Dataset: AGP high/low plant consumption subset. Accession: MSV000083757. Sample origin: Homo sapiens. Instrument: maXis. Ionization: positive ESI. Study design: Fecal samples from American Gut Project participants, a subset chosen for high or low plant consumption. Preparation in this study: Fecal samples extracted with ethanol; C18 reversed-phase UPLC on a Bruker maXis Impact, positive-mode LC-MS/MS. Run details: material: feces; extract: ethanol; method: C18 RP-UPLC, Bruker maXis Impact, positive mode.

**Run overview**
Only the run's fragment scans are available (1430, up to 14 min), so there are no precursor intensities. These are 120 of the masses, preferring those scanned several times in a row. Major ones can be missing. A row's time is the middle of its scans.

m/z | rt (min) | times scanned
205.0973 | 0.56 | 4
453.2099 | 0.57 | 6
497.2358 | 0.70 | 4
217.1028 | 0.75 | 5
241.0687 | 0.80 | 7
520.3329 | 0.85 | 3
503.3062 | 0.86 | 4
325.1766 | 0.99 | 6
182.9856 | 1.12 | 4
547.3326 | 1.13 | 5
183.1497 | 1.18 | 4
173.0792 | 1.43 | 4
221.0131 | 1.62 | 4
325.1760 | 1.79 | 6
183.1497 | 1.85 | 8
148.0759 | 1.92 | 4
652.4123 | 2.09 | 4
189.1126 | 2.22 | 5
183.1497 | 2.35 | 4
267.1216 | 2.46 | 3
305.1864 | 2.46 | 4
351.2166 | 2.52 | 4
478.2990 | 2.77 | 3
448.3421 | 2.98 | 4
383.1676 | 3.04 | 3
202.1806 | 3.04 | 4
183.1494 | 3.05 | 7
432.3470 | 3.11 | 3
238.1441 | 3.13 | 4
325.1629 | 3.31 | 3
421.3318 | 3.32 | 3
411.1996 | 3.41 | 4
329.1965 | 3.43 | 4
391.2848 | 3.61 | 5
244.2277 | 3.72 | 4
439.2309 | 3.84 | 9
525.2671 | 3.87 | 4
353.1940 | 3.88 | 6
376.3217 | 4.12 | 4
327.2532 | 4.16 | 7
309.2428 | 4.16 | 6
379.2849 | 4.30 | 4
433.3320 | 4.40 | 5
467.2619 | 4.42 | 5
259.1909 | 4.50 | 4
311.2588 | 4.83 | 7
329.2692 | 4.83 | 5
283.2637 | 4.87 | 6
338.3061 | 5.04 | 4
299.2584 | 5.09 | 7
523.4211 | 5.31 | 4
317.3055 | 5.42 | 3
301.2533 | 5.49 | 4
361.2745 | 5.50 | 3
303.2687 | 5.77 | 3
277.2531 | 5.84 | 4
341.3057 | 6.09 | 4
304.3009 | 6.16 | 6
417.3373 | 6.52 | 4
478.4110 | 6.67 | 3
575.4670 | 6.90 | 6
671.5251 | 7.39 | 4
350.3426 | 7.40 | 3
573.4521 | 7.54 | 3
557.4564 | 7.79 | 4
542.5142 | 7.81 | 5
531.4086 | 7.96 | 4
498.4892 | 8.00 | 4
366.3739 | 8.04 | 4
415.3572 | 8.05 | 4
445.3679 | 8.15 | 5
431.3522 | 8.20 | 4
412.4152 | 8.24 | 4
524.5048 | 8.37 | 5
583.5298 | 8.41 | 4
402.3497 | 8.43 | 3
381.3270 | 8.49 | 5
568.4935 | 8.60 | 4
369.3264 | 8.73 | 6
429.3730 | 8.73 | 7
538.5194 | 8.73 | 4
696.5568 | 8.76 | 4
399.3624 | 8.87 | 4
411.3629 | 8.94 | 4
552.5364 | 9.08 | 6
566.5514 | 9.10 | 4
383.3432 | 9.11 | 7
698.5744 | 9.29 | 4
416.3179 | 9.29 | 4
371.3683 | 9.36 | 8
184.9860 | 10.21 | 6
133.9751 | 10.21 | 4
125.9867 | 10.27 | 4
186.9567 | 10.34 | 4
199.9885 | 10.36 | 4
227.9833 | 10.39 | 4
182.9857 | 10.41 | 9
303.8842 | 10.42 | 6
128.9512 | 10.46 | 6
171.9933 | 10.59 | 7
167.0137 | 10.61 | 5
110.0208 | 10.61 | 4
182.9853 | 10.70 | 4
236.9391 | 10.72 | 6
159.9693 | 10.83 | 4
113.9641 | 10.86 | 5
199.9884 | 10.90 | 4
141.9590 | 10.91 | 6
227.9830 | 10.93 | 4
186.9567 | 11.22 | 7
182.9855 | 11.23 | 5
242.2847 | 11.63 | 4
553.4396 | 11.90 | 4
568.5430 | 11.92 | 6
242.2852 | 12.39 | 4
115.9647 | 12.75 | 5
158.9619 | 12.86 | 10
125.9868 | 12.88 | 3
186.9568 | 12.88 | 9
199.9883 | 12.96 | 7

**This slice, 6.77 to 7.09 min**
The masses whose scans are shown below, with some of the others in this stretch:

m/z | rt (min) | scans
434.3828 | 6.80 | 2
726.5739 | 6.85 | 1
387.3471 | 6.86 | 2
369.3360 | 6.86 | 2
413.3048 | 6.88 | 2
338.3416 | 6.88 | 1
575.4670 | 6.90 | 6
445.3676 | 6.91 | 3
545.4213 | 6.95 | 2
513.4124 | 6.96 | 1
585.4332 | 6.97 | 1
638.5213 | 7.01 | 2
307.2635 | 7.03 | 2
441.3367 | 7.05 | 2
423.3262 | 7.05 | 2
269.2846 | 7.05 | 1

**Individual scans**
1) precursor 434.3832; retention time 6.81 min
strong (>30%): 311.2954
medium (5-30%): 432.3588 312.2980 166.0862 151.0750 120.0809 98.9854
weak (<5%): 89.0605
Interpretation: Ion formula C24H52NO5+; adduct and structure open. This scan alone may not settle the call. Much of the strong signal is not assigned to this ion.

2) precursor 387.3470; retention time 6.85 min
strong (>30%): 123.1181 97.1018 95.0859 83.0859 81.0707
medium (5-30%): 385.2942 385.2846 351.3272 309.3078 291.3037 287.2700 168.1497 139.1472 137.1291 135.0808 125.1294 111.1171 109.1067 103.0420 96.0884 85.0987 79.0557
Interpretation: Ion C23H47O4+, likely [M+H]+ of C23H46O4; structure open.
Fragment ions: 81.0707 C6H9+ | 83.0859 C6H11+ | 95.0859 C7H11+ | 97.1018 C7H13+ | 111.1171 C8H15+ | 123.1181 C9H15+ | 135.0808 C9H11O+ | 351.3272 C23H43O2+ (2 H2O lost)

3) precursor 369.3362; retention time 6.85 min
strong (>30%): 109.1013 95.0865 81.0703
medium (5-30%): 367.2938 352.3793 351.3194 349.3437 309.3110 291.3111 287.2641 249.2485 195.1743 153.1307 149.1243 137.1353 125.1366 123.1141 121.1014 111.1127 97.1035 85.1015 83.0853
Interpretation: Ion formula C23H45O3+; adduct and structure open.
Fragment ions: 81.0703 C6H9+ | 83.0853 C6H11+ | 85.1015 C6H13+ | 95.0865 C7H11+ | 109.1013 C8H13+ | 121.1014 C9H13+ | 195.1743 C13H23O+

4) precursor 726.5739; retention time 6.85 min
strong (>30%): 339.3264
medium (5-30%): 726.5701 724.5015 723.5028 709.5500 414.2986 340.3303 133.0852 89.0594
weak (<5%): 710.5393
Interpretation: Ion C38H80NO11+, likely [M+NH4]+ of C38H76O11; structure open.
Possible structures for C38H76O11 [M+NH4]+ (probability): CCCCCCCCC=CCCCCCCCCOCCOCCOCCOCCOCCOCCOCCOCCOCCOCCO 0.23 | CCCCCCCCCCCCCCCCCCCC(=O)OCCOCCOCCOCCOCCOCCOCCOCCOCCO (in silico) 0.11 | something else 0.66
Fragment ions: 339.3264 C22H43O2+ | 709.5500 C38H77O11+ (NH3 lost) | 726.5701 C38H80NO11+ precursor

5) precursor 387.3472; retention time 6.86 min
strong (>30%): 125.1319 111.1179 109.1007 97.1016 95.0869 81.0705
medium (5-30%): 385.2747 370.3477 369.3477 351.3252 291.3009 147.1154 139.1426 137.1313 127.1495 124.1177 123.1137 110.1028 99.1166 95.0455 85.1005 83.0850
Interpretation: Ion C23H47O4+, likely [M+H]+ of C23H46O4; structure open.
Fragment ions: 81.0705 C6H9+ | 83.0850 C6H11+ | 95.0869 C7H11+ | 97.1016 C7H13+ | 99.1166 C7H15+ | 109.1007 C8H13+ | 111.1179 C8H15+ | 127.1495 C9H19+

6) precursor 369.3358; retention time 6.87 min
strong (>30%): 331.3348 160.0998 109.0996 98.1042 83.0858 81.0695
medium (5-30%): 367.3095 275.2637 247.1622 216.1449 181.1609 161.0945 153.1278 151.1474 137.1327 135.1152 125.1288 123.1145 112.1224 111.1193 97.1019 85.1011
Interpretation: Best ion formula, uncertain: C23H45O3+. Much of the strong signal is not assigned to this ion.

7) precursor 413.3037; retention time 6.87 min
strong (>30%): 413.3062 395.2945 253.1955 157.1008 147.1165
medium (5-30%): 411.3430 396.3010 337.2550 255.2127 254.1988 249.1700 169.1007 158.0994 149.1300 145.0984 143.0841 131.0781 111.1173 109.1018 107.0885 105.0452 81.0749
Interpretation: Ion formula C27H41O3+; adduct and structure open. This scan alone may not settle the call.

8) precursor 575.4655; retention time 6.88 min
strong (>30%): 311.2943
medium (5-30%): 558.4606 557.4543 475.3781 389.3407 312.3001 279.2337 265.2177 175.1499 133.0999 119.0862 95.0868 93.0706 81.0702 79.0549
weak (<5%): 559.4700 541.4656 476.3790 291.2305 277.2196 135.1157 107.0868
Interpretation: Best ion formula, uncertain: C36H63O5+.

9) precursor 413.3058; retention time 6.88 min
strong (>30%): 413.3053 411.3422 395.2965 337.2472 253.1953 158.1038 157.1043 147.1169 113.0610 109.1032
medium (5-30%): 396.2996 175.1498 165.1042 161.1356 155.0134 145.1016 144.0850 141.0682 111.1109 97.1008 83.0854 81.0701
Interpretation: Ion formula C27H41O3+; adduct and structure open.

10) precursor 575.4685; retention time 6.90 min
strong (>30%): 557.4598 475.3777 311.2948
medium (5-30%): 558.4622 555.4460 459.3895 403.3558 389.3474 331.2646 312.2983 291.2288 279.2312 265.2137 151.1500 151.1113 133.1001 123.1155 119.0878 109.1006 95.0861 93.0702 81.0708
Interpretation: Ion formula C36H63O5+; adduct and structure open. This scan alone may not settle the call.

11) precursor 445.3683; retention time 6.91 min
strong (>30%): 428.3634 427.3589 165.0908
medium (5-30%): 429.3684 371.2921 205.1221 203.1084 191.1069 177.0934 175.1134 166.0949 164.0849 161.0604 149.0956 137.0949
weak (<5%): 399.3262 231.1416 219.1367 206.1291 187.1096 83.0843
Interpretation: Ion C29H49O3+, likely [M+H]+ of C29H48O3; structure open. This scan alone may not settle the call.
Possible structures for C29H48O3 [M+H]+ (probability): Cc1c(C)c2c(c(C)c1O)CC(=O)C(C)(CCCC(C)CCCC(C)CCCC(C)C)O2 0.15 | Cc1c(C)c2c(c(C)c1O)CCC(C)(CCCC(C)CCCC(C)CCCC1(C)CO1)O2 (in silico) 0.06 | something else 0.79
Fragment ions: 161.0604 C10H9O2+ | 165.0908 C10H13O2+ | 175.1134 C12H15O+ | 191.1069 C12H15O2+ | 203.1084 C13H15O2+ | 399.3262 C27H43O2+ (C2H6O lost) | 427.3589 C29H47O2+ (H2O lost)

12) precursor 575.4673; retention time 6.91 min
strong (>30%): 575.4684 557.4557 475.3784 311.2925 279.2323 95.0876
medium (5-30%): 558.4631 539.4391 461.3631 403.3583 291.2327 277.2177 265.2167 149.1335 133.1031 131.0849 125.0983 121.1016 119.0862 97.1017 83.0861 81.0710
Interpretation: Best ion formula, uncertain: C36H63O5+.

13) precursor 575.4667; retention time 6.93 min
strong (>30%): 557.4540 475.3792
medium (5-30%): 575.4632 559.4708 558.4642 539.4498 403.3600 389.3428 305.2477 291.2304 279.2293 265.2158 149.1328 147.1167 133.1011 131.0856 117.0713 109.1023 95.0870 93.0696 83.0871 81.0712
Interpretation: Ion formula C36H63O5+; adduct and structure open. This scan alone may not settle the call.

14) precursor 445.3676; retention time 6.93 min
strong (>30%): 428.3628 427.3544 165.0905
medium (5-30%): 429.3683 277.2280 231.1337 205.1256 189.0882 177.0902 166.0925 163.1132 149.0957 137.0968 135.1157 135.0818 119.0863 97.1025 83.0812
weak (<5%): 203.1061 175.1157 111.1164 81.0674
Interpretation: Ion formula C29H49O3+; adduct and structure open. This scan alone may not settle the call.

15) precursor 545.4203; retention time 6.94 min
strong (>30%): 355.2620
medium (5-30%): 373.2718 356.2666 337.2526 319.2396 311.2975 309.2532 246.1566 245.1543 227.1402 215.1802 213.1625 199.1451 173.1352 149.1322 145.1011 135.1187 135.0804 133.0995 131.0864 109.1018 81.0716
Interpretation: Fragments with one fitting formula: 131.0864 C10H11+, 109.1018 C8H13+.

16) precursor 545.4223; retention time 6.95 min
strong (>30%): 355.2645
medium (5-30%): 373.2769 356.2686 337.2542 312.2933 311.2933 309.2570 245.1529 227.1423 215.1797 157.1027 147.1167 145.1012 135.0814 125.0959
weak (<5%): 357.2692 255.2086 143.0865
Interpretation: Ion C34H57O5+, likely [M+H]+ of C34H56O5; structure open. Class: Steroids and steroid derivatives.
Fragment ions: 125.0959 C8H13O+ | 135.0814 C9H11O+ | 143.0865 C11H11+ | 145.1012 C11H13+ | 147.1167 C11H15+ | 157.1027 C12H13+ | 215.1797 C16H23+ | 355.2645 C24H35O2+

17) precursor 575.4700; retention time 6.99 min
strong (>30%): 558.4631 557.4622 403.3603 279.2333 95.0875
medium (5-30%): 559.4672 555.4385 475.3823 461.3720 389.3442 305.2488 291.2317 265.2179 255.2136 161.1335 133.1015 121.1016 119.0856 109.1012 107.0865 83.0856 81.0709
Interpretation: Best ion formula, uncertain: C36H63O5+. This scan alone may not settle the call.

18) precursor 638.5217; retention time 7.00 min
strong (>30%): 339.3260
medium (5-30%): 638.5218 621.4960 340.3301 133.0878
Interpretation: Ion C34H72NO9+, likely [M+NH4]+ of C34H68O9; structure open.

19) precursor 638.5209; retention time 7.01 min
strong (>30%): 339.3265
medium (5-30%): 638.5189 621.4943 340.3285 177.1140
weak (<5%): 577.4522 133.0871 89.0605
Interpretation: Ion C34H72NO9+, likely [M+NH4]+ of C34H68O9; structure open.
Possible structures for C34H68O9 [M+NH4]+ (probability): CCCCCCCCCCCCCCCCCCCC(=O)OCCOCCOCCOCCOCCOCCOCCO (in silico) 0.18 | CCCCCCCCC=CCCCCCCCCOCCOCCOCCOCCOCCOCCOCCOCCO 0.07 | something else 0.75
Fragment ions: 339.3265 C22H43O2+ | 621.4943 C34H69O9+ (NH3 lost) | 638.5189 C34H72NO9+ precursor

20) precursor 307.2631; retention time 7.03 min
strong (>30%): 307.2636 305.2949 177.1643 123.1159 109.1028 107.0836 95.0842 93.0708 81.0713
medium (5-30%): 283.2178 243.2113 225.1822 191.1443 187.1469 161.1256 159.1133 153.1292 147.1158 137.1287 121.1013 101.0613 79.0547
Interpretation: Ion formula C20H35O2+; adduct and structure open.

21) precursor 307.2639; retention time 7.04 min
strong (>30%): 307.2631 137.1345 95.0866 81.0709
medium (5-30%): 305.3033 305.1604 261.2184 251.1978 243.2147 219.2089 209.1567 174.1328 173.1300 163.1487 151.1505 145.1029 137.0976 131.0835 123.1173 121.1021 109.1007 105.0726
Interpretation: Tentatively the lipid FA 18:3 ethyl ester (C20H34O2, [M+H]+).

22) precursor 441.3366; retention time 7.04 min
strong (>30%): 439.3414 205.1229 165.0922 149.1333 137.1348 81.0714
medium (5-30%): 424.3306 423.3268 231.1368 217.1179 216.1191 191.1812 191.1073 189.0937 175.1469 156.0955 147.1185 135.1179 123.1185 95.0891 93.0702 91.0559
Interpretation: Ion formula C29H45O3+; adduct and structure open.

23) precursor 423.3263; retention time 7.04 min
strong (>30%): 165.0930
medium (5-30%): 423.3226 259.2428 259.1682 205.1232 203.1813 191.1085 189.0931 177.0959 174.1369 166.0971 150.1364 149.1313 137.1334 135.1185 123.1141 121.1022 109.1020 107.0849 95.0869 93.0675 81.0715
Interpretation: Ion formula C29H43O2+; adduct and structure open. Another ion of the same compound would help confirm this. Much of the strong signal is not assigned to this ion.

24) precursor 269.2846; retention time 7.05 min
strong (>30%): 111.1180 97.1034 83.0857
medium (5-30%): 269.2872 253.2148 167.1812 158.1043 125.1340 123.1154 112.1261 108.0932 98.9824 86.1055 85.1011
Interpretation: Fragments with one fitting formula: 85.1011 C6H13+, 83.0857 C6H11+.

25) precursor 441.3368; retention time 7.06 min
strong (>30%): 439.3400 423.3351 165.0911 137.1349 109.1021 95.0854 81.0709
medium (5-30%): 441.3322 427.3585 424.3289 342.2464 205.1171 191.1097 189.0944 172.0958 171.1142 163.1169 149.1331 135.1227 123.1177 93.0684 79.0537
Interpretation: Ion C29H45O3+, likely [M+H]+ of C29H44O3; structure open.

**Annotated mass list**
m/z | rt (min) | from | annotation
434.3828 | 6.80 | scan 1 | probably C24H52NO5+ (the spectrum may be mixed)
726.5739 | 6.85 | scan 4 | probably C38H76O11 [M+NH4]+
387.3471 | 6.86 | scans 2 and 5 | probably C23H46O4 [M+H]+
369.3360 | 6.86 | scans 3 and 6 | C23H45O3+
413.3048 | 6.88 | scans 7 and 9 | probably C27H41O3+
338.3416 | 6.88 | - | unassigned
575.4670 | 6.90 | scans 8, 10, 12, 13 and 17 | tentatively C36H63O5+
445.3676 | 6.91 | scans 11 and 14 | probably C29H48O3 [M+H]+
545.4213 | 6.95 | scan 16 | probably C34H56O5 [M+H]+
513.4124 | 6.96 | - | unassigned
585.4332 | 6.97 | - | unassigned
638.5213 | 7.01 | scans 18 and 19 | probably C34H68O9 [M+NH4]+
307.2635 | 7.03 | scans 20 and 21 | tentatively FA 18:3 ethyl ester, C20H34O2 [M+H]+
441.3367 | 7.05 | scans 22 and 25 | probably C29H44O3 [M+H]+
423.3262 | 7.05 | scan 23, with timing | probably [M+H-H2O]+ of the molecule that gives 441.3367 (C29H44O3)
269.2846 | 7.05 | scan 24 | unassigned

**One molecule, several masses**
- At 7.05 min, 2 masses probably come from one molecule, C29H44O3: 441.3367 [M+H]+ and 423.3262 [M+H-H2O]+.